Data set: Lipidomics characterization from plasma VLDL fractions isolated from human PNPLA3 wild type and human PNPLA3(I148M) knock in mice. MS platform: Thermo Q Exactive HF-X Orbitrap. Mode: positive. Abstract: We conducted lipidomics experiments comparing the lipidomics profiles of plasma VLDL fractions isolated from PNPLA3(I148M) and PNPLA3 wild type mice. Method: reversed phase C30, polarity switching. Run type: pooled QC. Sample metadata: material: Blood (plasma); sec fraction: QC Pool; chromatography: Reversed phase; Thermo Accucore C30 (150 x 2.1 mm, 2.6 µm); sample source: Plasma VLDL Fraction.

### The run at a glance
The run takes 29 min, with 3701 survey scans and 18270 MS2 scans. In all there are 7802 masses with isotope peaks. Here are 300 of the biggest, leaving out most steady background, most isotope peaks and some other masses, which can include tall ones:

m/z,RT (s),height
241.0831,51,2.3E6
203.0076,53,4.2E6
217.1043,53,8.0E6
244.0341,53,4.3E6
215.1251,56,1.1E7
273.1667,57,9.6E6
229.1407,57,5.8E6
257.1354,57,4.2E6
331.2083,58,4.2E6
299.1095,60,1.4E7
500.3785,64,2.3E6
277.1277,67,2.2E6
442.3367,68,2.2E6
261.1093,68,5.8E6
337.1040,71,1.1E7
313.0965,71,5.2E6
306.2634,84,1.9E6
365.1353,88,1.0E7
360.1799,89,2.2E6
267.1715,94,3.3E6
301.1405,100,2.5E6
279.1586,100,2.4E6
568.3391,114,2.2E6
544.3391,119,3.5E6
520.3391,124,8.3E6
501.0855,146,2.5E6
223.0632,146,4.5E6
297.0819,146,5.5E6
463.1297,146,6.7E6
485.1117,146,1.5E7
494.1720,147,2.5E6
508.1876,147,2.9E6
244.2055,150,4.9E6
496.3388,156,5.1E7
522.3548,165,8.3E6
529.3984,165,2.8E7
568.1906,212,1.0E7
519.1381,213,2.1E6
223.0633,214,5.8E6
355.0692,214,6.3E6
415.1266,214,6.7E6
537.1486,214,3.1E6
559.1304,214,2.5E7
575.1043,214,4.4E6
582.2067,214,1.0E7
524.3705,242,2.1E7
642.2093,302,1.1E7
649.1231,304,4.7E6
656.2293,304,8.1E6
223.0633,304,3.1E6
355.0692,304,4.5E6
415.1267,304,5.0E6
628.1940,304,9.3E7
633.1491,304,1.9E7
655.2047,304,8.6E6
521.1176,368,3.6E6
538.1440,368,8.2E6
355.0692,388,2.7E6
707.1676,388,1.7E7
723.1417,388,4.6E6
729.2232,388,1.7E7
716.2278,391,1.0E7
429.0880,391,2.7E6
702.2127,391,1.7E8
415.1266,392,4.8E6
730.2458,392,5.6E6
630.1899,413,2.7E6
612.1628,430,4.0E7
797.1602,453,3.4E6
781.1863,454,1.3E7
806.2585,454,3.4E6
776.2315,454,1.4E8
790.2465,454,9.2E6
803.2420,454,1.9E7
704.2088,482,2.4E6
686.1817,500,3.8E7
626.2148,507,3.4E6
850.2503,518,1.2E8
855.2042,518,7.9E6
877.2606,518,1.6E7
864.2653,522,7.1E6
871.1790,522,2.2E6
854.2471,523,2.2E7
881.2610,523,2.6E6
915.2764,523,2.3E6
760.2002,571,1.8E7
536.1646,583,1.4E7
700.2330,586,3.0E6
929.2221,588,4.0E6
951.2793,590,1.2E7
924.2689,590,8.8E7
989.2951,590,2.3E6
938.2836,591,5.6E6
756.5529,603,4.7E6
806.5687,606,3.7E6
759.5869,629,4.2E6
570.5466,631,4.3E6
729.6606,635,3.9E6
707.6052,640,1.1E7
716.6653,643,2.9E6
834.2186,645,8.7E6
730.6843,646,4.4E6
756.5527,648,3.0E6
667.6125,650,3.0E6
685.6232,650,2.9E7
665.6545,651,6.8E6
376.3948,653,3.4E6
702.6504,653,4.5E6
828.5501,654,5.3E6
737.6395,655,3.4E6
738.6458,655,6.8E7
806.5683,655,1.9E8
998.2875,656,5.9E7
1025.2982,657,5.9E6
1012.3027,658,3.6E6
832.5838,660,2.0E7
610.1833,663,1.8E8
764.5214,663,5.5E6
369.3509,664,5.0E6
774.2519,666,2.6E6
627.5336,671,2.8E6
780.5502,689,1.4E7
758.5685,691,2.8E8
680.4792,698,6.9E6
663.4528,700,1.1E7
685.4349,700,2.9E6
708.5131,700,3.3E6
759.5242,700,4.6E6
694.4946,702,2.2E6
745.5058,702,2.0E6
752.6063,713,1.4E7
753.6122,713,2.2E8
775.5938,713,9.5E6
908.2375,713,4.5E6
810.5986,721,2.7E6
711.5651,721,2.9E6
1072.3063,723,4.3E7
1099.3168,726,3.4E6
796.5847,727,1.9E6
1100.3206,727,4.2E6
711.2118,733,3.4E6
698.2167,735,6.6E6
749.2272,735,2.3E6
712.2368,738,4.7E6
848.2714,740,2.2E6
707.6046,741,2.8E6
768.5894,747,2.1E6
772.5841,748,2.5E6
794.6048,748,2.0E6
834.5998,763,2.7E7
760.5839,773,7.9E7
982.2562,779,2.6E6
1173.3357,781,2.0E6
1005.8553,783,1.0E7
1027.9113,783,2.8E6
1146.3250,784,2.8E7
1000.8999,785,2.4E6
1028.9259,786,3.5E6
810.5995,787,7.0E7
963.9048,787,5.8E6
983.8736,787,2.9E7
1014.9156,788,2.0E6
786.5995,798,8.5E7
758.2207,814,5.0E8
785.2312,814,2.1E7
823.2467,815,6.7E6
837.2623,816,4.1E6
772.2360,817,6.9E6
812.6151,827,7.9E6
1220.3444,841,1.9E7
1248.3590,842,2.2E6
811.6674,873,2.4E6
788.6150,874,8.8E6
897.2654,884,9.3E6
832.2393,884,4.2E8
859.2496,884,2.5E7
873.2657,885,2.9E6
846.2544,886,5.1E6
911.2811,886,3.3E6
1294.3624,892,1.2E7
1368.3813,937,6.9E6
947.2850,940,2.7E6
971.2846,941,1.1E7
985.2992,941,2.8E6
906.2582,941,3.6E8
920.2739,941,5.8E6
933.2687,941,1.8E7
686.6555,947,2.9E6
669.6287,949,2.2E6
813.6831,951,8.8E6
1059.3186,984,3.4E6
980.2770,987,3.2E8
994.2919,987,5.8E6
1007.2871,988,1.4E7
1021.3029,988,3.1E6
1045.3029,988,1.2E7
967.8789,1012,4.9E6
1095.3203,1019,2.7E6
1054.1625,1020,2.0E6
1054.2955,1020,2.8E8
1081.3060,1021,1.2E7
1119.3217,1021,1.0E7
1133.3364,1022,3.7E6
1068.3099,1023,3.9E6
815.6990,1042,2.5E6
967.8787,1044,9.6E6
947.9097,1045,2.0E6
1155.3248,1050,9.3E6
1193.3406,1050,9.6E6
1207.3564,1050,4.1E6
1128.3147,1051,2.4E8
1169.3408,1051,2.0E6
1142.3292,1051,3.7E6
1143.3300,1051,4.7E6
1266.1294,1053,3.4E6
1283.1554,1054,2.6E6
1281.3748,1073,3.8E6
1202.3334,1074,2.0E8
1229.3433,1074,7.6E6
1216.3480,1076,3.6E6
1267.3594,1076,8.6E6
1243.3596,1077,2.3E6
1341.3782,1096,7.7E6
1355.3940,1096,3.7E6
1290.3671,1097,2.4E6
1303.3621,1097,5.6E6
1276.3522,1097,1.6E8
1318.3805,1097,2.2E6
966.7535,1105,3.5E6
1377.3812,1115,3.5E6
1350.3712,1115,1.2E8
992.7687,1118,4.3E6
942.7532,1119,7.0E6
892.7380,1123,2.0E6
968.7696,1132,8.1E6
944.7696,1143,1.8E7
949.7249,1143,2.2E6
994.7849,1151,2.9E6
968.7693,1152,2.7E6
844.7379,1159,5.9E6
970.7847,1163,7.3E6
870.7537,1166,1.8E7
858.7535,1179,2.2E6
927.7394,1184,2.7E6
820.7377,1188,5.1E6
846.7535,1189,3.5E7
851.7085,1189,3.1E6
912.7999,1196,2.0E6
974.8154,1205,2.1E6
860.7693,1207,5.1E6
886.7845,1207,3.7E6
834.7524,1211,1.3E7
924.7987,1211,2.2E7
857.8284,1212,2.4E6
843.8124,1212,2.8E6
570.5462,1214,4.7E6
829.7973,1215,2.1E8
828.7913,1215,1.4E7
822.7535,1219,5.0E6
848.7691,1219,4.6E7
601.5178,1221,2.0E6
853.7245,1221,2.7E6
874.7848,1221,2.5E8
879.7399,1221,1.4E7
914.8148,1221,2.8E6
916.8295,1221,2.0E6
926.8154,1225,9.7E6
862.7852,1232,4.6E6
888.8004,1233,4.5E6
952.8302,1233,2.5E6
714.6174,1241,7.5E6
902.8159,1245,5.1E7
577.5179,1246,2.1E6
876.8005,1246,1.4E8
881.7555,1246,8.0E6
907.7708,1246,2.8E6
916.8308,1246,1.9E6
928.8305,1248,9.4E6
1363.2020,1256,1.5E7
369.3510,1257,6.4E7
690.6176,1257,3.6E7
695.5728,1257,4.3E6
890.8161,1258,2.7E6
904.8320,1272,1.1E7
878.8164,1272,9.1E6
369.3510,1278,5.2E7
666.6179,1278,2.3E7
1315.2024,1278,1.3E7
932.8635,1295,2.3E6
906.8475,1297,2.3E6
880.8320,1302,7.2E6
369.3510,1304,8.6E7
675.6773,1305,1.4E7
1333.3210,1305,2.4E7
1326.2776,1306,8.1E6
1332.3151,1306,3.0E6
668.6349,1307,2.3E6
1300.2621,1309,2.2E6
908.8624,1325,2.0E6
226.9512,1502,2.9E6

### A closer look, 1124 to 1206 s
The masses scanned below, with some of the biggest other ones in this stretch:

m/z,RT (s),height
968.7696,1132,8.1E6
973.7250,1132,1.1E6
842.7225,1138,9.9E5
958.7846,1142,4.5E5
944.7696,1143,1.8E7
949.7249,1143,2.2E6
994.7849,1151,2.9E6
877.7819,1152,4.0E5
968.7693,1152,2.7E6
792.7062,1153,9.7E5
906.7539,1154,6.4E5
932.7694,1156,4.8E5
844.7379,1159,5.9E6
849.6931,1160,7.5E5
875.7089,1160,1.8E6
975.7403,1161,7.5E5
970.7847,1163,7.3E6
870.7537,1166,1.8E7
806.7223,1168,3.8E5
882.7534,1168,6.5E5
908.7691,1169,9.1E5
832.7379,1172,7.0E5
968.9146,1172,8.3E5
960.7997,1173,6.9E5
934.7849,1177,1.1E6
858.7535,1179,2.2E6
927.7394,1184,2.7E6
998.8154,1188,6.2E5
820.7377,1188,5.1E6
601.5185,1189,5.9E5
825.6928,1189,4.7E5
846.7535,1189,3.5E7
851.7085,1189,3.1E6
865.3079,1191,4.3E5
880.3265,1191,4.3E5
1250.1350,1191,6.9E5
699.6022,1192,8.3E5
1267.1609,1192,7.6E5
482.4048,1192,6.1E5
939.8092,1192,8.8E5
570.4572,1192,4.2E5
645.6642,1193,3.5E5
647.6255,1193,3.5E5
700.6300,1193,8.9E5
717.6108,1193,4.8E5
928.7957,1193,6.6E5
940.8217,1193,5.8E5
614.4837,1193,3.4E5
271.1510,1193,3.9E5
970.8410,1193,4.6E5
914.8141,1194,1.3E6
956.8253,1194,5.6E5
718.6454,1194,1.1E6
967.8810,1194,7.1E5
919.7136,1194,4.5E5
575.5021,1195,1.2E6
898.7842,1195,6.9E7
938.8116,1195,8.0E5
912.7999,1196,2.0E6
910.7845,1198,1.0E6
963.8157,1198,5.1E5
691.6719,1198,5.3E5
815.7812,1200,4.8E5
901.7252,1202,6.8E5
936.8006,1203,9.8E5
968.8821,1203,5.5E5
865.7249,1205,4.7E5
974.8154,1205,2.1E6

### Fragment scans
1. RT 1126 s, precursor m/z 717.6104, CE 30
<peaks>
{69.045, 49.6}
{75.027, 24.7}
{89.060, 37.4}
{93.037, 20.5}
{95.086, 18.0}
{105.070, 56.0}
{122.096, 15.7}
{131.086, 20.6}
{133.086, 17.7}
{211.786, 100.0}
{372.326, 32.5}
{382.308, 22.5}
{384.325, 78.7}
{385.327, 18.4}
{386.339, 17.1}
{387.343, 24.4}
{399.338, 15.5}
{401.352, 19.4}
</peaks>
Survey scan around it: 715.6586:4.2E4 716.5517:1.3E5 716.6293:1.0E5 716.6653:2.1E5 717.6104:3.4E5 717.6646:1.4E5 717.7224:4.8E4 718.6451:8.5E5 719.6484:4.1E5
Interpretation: Fragments with one fitting formula: 133.086 C6H13O3+, 131.086 C10H11+, 122.096 C8H12N+, 105.070 C8H9+, 95.086 C7H11+, 89.060 C4H9O2+, 69.045 C3H5N2+. Formula: undetermined. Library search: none.

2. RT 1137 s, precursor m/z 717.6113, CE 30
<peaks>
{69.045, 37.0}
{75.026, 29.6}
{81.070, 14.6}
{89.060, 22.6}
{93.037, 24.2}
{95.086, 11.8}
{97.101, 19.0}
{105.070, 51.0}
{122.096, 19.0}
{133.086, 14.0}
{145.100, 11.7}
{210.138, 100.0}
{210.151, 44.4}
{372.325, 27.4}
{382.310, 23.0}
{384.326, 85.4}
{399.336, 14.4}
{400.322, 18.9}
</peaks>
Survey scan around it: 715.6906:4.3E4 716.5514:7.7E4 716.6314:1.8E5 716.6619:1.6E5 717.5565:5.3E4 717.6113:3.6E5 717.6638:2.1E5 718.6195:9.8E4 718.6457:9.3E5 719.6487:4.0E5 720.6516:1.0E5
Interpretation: Fragments with one fitting formula: 133.086 C6H13O3+, 122.096 C8H12N+, 105.070 C8H9+, 97.101 C7H13+, 95.086 C7H11+, 89.060 C4H9O2+, 81.070 C6H9+, 69.045 C3H5N2+. Formula: undetermined. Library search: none.

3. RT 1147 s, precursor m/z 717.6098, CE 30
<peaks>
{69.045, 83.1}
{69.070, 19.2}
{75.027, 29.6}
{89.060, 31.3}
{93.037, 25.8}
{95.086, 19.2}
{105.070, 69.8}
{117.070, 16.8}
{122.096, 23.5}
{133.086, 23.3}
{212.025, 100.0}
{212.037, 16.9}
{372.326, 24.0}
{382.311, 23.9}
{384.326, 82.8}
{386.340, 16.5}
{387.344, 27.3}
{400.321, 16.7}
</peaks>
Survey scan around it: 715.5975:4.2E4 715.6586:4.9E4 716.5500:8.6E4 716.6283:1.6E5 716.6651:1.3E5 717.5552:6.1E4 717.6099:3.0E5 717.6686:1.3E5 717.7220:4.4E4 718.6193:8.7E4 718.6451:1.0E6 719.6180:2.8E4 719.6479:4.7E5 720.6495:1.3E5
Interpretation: Fragments with one fitting formula: 133.086 C6H13O3+, 122.096 C8H12N+, 117.070 C9H9+, 105.070 C8H9+, 95.086 C7H11+, 89.060 C4H9O2+, 69.070 C5H9+, 69.045 C3H5N2+. Formula: undetermined. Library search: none.

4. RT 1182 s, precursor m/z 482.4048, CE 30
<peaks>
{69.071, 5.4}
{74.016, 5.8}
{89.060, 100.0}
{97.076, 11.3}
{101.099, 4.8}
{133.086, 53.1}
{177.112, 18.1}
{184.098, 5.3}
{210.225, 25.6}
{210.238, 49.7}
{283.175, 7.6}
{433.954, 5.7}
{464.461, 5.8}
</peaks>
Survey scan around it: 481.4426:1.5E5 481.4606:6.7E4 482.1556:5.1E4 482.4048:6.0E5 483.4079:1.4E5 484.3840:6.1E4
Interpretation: C25H56NO7+; most likely C25H52O7 as [M+NH4]+. No structure assigned. Likely class: Organooxygen compounds. This scan alone may not settle the call.
Annotated peaks: 69.071 C5H9+; 283.175 C12H27O7+

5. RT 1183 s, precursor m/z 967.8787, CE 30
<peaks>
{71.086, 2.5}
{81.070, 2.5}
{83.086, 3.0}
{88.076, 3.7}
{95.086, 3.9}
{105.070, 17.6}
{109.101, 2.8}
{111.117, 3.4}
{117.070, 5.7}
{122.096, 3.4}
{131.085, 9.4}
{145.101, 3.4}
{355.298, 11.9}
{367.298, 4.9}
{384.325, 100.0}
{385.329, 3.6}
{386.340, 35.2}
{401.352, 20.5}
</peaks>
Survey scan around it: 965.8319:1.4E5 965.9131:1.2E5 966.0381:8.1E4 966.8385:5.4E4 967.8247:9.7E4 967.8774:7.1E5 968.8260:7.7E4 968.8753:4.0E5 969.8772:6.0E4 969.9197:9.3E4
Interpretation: Fragments with one fitting formula: 131.085 C10H11+, 117.070 C9H9+, 105.070 C8H9+. Formula: undetermined. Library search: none.

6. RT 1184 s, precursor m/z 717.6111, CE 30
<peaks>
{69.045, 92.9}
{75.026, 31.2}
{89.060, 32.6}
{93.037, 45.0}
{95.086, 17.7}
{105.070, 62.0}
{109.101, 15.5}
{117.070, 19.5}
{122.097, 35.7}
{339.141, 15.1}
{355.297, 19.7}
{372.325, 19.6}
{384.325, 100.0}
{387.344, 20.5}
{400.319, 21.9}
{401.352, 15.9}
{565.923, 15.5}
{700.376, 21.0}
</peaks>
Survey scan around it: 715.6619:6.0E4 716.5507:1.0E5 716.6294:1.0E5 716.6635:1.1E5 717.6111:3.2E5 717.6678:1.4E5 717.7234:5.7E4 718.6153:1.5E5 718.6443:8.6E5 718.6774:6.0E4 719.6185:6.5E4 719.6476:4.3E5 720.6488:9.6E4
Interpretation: Fragments with one fitting formula: 122.097 C8H12N+, 117.070 C9H9+, 109.101 C8H13+, 105.070 C8H9+, 95.086 C7H11+, 89.060 C4H9O2+, 69.045 C3H5N2+. Formula: undetermined. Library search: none.

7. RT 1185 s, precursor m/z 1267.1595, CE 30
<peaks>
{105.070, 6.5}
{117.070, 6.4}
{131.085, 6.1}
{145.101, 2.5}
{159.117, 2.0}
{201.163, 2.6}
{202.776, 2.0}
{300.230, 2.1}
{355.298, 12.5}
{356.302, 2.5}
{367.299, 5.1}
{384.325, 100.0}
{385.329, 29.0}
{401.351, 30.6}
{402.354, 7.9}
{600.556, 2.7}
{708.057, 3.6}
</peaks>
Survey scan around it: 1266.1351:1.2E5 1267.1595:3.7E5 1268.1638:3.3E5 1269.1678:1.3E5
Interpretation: Fragments with one fitting formula: 131.085 C10H11+, 117.070 C9H9+, 105.070 C8H9+. Formula: undetermined. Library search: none.

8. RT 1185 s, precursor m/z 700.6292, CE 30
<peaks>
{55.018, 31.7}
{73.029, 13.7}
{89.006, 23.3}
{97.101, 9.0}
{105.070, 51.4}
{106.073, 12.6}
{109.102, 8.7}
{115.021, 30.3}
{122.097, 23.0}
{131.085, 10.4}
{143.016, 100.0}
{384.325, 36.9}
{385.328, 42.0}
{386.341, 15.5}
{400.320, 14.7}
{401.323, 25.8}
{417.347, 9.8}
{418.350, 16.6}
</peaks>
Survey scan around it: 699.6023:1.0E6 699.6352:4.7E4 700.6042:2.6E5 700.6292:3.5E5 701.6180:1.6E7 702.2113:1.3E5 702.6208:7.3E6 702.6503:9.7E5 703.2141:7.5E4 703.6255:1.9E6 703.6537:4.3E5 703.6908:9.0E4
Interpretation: Fragments with one fitting formula: 131.085 C10H11+, 122.097 C8H12N+, 109.102 C8H13+, 105.070 C8H9+, 97.101 C7H13+, 73.029 C3H5O2+. Formula: undetermined. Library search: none.

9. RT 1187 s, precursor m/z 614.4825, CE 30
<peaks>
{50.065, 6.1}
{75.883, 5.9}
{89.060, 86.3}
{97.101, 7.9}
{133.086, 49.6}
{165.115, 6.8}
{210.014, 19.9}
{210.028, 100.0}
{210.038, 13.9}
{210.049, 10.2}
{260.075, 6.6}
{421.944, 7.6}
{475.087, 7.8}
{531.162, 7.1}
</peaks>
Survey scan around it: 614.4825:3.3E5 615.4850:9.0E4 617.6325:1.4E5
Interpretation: Tentative composition C31H68NO10+.

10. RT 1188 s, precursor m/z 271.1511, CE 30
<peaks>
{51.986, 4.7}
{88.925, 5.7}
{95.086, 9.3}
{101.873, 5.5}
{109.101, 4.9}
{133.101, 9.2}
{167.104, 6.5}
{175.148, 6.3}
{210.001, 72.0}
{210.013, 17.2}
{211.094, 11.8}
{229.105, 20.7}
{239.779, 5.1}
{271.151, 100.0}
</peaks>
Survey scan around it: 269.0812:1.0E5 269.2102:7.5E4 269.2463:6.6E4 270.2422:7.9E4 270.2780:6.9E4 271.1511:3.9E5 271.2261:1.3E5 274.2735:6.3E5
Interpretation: Mass differences fit C3H6 to 229.105. Fragments with one fitting formula: 133.101 C10H13+, 109.101 C8H13+, 95.086 C7H11+. Formula: undetermined. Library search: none.

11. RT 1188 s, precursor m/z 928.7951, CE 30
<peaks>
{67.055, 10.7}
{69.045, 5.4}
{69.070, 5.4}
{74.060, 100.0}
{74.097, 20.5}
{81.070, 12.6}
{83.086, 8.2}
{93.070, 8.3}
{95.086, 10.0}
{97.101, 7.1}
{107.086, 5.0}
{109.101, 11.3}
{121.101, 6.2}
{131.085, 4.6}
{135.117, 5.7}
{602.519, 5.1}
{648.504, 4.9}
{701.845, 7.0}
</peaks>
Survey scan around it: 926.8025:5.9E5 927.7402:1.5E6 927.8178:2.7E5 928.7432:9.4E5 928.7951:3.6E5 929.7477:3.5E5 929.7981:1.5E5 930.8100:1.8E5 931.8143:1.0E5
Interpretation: Fragments with one fitting formula: 135.117 C10H15+, 121.101 C9H13+, 109.101 C8H13+, 107.086 C8H11+, 97.101 C7H13+, 95.086 C7H11+, 93.070 C7H9+, 83.086 C6H11+, 81.070 C6H9+, 74.097 C4H12N+, 74.060 C3H8NO+, 69.070 C5H9+, 67.055 C5H7+. Formula: undetermined. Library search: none. The spectrum may be mixed.

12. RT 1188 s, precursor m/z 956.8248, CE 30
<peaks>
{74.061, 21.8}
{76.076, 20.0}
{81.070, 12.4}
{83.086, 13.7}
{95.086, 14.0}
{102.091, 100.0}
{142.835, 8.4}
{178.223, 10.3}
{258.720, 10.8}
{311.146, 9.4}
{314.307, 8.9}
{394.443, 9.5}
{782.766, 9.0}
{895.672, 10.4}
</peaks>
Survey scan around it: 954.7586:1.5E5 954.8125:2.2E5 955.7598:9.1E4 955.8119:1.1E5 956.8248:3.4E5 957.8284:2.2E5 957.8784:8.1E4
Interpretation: Fragments with one fitting formula: 102.091 C5H12NO+, 95.086 C7H11+, 83.086 C6H11+, 81.070 C6H9+, 76.076 C3H10NO+, 74.061 C3H8NO+. Formula: undetermined. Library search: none.

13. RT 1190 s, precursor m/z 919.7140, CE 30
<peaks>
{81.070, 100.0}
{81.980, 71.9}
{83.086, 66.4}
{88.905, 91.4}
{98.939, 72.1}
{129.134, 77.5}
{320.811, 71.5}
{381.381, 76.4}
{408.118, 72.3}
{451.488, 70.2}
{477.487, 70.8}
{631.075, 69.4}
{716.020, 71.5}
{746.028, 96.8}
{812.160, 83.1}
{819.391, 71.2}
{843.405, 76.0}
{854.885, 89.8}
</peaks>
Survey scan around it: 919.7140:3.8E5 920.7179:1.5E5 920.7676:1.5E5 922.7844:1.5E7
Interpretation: The ion is C57H100KO6+. This ion alone may not settle the call. Much of the strong signal is not assigned to this ion.

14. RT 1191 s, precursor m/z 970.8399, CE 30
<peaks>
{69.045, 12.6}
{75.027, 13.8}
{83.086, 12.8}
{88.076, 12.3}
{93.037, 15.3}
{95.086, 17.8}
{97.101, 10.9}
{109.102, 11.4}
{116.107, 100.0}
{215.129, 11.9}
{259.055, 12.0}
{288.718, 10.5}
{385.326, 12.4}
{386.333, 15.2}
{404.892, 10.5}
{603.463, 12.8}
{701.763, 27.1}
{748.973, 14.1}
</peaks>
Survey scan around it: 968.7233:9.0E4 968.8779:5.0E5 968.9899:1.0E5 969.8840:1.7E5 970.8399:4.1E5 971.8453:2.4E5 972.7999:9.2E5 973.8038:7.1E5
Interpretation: Fragments with one fitting formula: 116.107 C6H14NO+, 109.102 C8H13+, 97.101 C7H13+, 95.086 C7H11+, 88.076 C4H10NO+, 83.086 C6H11+. Formula: undetermined. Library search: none.

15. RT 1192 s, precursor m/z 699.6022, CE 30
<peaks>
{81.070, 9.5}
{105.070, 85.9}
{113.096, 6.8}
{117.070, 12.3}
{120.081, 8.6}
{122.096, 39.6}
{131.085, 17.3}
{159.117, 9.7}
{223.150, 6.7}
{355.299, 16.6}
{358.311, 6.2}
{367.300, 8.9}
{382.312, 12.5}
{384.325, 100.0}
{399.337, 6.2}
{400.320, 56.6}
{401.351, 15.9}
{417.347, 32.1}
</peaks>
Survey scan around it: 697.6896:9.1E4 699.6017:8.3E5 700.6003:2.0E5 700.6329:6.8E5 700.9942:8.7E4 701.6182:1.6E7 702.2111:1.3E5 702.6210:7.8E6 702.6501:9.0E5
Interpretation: Tentative composition C44H79N2O4+.
Annotated peaks: 81.070 C6H9+; 105.070 C8H9+; 113.096 C7H13O+; 117.070 C9H9+; 120.081 C8H10N+; 122.096 C8H12N+; 131.085 C10H11+; 159.117 C12H15+; 355.299 C25H39O+; 358.311 C24H40NO+; 367.300 C26H39O+; 382.312 C26H40NO+; 399.337 C26H43N2O+; 417.347 C26H45N2O2+
Ranked candidates for C44H78N2O4 [M+H]+: CCCCCCC(O)CC=CCCCCCCCC(=O)NCc1cccc(CNC(=O)CCCCCCCCCCC(O)CCCCCC)c1 (in silico) (15%); something else (85%)

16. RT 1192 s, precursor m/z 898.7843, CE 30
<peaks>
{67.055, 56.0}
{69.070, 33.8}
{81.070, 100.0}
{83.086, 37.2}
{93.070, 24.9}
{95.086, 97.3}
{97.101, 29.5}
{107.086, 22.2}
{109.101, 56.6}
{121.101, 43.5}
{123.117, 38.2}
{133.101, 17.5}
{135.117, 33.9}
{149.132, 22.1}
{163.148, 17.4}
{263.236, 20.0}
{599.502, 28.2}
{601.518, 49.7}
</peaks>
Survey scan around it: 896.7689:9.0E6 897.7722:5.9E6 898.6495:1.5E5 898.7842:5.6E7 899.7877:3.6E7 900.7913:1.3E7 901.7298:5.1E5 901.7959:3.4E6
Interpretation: Level 3: TG 54:5 | C57H100O6 | [M+NH4]+. Only the total of carbons and double bonds is known.
Annotated peaks: 67.055 C5H7+; 69.070 C5H9+; 81.070 C6H9+; 83.086 C6H11+; 93.070 C7H9+; 95.086 C7H11+; 97.101 C7H13+; 107.086 C8H11+; 109.101 C8H13+; 121.101 C9H13+; 123.117 C9H15+; 133.101 C10H13+; 135.117 C10H15+; 149.132 C11H17+; 163.148 C12H19+; 601.518 C39H69O4+

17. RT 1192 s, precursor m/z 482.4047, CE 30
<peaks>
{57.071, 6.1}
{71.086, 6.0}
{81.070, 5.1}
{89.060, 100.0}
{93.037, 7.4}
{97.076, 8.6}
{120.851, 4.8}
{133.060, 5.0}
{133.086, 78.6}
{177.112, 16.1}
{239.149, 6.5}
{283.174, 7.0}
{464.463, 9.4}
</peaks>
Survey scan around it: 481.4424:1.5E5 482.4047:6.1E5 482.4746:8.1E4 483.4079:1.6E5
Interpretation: C25H56NO7+; most likely C25H52O7 as [M+NH4]+. No structure assigned. Likely class: Organooxygen compounds.
Annotated peaks: 57.071 C4H9+; 71.086 C5H11+; 81.070 C6H9+; 239.149 C10H23O6+

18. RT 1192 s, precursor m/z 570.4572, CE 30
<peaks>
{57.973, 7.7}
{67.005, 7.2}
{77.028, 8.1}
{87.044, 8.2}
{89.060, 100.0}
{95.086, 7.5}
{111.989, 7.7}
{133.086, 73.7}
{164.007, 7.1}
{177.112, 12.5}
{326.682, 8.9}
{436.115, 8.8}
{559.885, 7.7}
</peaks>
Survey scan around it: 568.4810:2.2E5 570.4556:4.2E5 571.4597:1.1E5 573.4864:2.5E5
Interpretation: C29H64NO9+; most likely C29H60O9 as [M+NH4]+. No structure assigned. Likely class: Organooxygen compounds.
Annotated peaks: 87.044 C4H7O2+; 89.060 C4H9O2+; 95.086 C7H11+; 133.086 C6H13O3+; 177.112 C8H17O4+
Ranked candidates for C29H60O9 [M+NH4]+: CCCCCCCCCCCC(C)OCCOCCOCCOCCOCCOCCOCCOCCO (26%); CCCCCCCCCCCCCOCCOCCOCCOCCOCCOCCOCCOCCO (14%); CCCCCCCCCCC(CC)OCCOCCOCCOCCOCCOCCOCCOCCO (in silico) (4%); CCCCCCC(CCCCCC)OCCOCCOCCOCCOCCOCCOCCOCCO (in silico) (3%); something else (53%)

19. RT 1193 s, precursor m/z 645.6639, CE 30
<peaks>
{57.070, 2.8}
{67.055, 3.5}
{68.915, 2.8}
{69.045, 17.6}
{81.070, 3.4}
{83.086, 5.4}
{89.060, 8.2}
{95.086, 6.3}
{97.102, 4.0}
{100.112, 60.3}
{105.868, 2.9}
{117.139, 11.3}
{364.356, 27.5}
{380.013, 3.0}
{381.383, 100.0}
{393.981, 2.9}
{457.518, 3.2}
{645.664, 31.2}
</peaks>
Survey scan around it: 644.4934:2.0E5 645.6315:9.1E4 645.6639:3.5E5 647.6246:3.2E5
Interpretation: Fragments with one fitting formula: 117.139 C6H17N2+, 100.112 C6H14N+, 95.086 C7H11+, 89.060 C4H9O2+, 83.086 C6H11+, 69.045 C3H5N2+. Formula: undetermined. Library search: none.

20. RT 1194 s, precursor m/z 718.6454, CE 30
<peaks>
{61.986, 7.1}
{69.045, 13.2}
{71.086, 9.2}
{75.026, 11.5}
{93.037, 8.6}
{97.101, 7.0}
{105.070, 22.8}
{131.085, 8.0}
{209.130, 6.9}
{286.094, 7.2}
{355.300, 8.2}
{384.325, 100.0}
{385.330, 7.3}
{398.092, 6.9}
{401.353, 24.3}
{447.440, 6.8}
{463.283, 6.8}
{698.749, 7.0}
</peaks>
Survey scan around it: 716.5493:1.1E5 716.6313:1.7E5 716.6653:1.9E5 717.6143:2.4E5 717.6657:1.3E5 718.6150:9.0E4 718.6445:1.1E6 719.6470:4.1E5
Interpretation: Fragments with one fitting formula: 105.070 C8H9+, 97.101 C7H13+, 71.086 C5H11+, 69.045 C3H5N2+. Formula: undetermined. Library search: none.

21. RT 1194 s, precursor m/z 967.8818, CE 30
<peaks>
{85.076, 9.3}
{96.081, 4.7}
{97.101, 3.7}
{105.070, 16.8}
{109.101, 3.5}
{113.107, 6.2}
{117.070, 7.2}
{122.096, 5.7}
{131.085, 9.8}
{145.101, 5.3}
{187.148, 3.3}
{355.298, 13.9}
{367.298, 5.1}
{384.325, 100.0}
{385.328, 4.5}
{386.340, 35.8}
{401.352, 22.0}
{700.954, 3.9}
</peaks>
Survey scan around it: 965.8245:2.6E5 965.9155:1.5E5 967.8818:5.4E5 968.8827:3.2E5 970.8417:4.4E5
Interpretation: Fragments with one fitting formula: 145.101 C11H13+, 131.085 C10H11+, 122.096 C8H12N+, 117.070 C9H9+, 113.107 C6H13N2+, 105.070 C8H9+, 85.076 C4H9N2+. Formula: undetermined. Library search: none.

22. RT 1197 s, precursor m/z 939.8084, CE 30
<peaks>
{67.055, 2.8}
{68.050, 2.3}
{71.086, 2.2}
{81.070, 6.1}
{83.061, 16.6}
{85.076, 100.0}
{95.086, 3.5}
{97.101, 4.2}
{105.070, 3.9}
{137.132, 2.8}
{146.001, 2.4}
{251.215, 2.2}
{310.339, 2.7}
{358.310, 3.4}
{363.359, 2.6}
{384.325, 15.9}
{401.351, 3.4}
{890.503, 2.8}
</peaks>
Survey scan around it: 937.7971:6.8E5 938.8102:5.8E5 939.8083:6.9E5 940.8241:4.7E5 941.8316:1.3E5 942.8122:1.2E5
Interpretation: Tentative composition C59H107N2O6+. This ion alone may not settle the call.
Annotated peaks: 81.070 C6H9+; 83.061 C4H7N2+; 85.076 C4H9N2+; 97.101 C7H13+

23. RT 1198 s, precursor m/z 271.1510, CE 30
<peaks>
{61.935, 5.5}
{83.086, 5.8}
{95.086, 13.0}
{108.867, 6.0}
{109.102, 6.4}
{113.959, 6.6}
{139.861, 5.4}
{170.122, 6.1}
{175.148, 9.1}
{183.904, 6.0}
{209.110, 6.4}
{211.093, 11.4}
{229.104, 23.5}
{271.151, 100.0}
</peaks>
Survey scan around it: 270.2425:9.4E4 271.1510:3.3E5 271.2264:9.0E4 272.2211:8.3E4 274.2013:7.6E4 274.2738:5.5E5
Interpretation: Tentative composition C10H19N6O3+. The call may need more than this one scan.
Annotated peaks: 83.086 C6H11+; 211.093 C7H11N6O2+ loss of C3H8O; 229.104 C7H13N6O3+ loss of C3H6; 271.151 C10H19N6O3+ (precursor)

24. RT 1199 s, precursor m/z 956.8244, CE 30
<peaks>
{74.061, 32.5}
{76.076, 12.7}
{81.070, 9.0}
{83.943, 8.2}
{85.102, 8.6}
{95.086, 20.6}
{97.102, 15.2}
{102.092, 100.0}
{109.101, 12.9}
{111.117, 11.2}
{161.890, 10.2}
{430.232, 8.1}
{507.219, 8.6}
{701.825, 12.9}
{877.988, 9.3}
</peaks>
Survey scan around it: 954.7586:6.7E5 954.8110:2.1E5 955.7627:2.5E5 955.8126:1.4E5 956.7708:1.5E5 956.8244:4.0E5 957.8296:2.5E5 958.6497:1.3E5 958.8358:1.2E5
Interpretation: Fragments with one fitting formula: 111.117 C8H15+, 109.101 C8H13+, 102.092 C5H12NO+, 97.102 C7H13+, 95.086 C7H11+, 85.102 C6H13+, 81.070 C6H9+, 74.061 C3H8NO+. Formula: undetermined. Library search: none.

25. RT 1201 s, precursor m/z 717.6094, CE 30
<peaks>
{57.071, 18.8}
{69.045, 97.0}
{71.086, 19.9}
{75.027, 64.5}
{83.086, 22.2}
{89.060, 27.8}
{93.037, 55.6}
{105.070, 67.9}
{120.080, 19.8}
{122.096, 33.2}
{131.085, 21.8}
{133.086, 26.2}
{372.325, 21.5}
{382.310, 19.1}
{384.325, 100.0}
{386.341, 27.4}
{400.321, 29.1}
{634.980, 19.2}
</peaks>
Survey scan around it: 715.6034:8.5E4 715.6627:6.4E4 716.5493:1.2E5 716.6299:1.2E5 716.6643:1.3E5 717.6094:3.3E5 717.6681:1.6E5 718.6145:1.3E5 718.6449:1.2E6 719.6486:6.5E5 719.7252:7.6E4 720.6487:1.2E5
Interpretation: Fragments with one fitting formula: 133.086 C6H13O3+, 122.096 C8H12N+, 120.080 C8H10N+, 105.070 C8H9+, 89.060 C4H9O2+, 83.086 C6H11+, 71.086 C5H11+, 69.045 C3H5N2+. Formula: undetermined. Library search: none.

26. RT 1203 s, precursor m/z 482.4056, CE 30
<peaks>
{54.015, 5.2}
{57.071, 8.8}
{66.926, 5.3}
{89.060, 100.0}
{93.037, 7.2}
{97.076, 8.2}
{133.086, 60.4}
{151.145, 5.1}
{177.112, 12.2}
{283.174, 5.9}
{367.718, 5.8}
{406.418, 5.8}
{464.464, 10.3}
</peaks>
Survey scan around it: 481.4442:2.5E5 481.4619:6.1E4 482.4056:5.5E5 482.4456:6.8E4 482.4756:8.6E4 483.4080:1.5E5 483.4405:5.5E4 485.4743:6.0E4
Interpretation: C25H56NO7+; most likely C25H52O7 as [M+NH4]+. No structure assigned. Likely class: Organooxygen compounds.
Annotated peaks: 57.071 C4H9+

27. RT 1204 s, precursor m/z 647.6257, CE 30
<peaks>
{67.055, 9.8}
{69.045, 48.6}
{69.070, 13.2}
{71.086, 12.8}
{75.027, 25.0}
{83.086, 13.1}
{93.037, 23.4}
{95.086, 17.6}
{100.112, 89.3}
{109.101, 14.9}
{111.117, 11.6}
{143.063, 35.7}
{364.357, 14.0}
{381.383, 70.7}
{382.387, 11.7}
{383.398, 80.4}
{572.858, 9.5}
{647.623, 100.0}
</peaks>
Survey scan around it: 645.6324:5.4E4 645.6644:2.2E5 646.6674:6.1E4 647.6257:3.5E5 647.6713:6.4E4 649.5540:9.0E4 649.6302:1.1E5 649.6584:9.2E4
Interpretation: Fragments with one fitting formula: 111.117 C8H15+, 109.101 C8H13+, 100.112 C6H14N+, 95.086 C7H11+, 83.086 C6H11+, 71.086 C5H11+, 69.070 C5H9+, 69.045 C3H5N2+, 67.055 C5H7+. Formula: undetermined. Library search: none.

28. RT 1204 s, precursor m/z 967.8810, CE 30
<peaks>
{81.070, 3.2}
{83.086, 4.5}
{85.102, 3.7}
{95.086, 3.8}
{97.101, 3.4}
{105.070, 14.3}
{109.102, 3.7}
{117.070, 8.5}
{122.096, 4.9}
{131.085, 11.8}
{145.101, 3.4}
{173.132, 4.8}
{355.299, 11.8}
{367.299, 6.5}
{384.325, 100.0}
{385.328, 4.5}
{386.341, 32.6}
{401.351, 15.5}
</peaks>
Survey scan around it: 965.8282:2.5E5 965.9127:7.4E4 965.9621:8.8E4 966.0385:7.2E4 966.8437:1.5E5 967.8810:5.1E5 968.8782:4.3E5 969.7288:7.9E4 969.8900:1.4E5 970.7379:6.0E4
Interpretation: Fragments with one fitting formula: 131.085 C10H11+, 117.070 C9H9+, 105.070 C8H9+. Formula: undetermined. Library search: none.

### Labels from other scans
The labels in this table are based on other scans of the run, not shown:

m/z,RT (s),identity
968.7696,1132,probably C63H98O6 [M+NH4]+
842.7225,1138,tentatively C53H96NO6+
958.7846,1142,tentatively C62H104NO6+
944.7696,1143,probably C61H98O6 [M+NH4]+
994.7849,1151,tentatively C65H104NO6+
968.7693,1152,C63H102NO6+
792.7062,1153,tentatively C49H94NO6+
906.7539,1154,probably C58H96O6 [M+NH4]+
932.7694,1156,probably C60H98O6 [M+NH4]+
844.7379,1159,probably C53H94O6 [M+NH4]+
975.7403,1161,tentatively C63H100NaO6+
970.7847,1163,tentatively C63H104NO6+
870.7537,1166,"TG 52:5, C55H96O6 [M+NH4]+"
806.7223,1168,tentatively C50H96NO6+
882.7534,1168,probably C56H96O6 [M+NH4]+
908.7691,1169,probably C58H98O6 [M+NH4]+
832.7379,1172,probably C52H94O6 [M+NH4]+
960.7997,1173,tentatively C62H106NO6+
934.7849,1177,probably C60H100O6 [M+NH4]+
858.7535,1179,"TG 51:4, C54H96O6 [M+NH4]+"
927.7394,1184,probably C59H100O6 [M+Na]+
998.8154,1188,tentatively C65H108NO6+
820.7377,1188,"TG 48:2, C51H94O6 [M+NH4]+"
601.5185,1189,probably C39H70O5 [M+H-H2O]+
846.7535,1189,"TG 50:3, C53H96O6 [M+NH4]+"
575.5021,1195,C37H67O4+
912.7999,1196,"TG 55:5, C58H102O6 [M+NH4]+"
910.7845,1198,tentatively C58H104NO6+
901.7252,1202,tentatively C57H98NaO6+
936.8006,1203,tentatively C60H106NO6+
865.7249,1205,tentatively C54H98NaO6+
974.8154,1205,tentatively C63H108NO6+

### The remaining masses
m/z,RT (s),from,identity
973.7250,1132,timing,probably [M+Na]+ of the molecule that gives 968.7696 (C63H98O6)
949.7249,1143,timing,probably [M+Na]+ of the molecule that gives 944.7696 (C61H98O6)
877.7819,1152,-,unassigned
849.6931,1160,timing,probably [M+Na]+ of the molecule that gives 844.7379 (C53H94O6)
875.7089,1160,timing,probably [M+Na]+ of the molecule that gives 870.7537 (TG 52:5)
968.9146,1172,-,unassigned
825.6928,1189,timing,probably [M+Na]+ of the molecule that gives 820.7377 (TG 48:2)
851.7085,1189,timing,probably [M+Na]+ of the molecule that gives 846.7535 (TG 50:3)
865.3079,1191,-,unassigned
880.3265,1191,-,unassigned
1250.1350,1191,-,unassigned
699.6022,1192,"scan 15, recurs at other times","tentatively C44H79N2O4+ (perhaps background, or a peak's tail)"
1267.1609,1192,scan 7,unassigned
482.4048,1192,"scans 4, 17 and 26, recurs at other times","probably C25H52O7 [M+NH4]+ (perhaps background, or a peak's tail)"
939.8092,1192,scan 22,tentatively C59H107N2O6+
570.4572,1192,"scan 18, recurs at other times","probably C29H60O9 [M+NH4]+ (perhaps background, or a peak's tail)"
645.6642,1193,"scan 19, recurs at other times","unassigned (perhaps background, or a peak's tail)"
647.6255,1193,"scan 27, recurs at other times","unassigned (perhaps background, or a peak's tail)"
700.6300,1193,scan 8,unassigned
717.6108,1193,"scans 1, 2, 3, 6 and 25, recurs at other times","unassigned (perhaps background, or a peak's tail)"
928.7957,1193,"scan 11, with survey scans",probably an isotope peak of 926.8038
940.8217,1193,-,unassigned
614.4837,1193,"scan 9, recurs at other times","tentatively C31H68NO10+ (perhaps background, or a peak's tail)"
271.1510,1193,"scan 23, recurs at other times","tentatively C10H19N6O3+ (perhaps background, or a peak's tail)"
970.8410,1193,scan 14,unassigned
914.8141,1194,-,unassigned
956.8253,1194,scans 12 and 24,unassigned
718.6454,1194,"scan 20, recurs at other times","unassigned (perhaps background, or a peak's tail)"
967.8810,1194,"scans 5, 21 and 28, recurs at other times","unassigned (perhaps background, or a peak's tail)"
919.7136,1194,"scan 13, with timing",probably [M+K]+ of the molecule that gives 898.7842 (TG 54:5)
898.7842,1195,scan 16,"TG 54:5, C57H100O6 [M+NH4]+"
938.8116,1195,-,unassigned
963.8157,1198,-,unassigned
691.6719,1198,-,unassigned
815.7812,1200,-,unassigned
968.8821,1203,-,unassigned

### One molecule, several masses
- At 1132 s, 2 masses probably come from one molecule, C63H98O6: 968.7696 [M+NH4]+ and 973.7250 [M+Na]+.
- At 1143 s, 2 masses probably come from one molecule, C61H98O6: 944.7696 [M+NH4]+ and 949.7249 [M+Na]+.
- At 1159 s, 2 masses probably come from one molecule, C53H94O6: 844.7379 [M+NH4]+ and 849.6931 [M+Na]+.
- At 1166 s, 2 masses probably come from one molecule, TG 52:5 (C55H96O6): 870.7537 [M+NH4]+ and 875.7089 [M+Na]+.
- At 1188 s, 2 masses probably come from one molecule, TG 48:2 (C51H94O6): 820.7377 [M+NH4]+ and 825.6928 [M+Na]+.
- At 1189 s, 2 masses probably come from one molecule, TG 50:3 (C53H96O6): 846.7535 [M+NH4]+ and 851.7085 [M+Na]+.
- At 1195 s, 2 masses probably come from one molecule, TG 54:5 (C57H100O6): 898.7842 [M+NH4]+ and 919.7136 [M+K]+.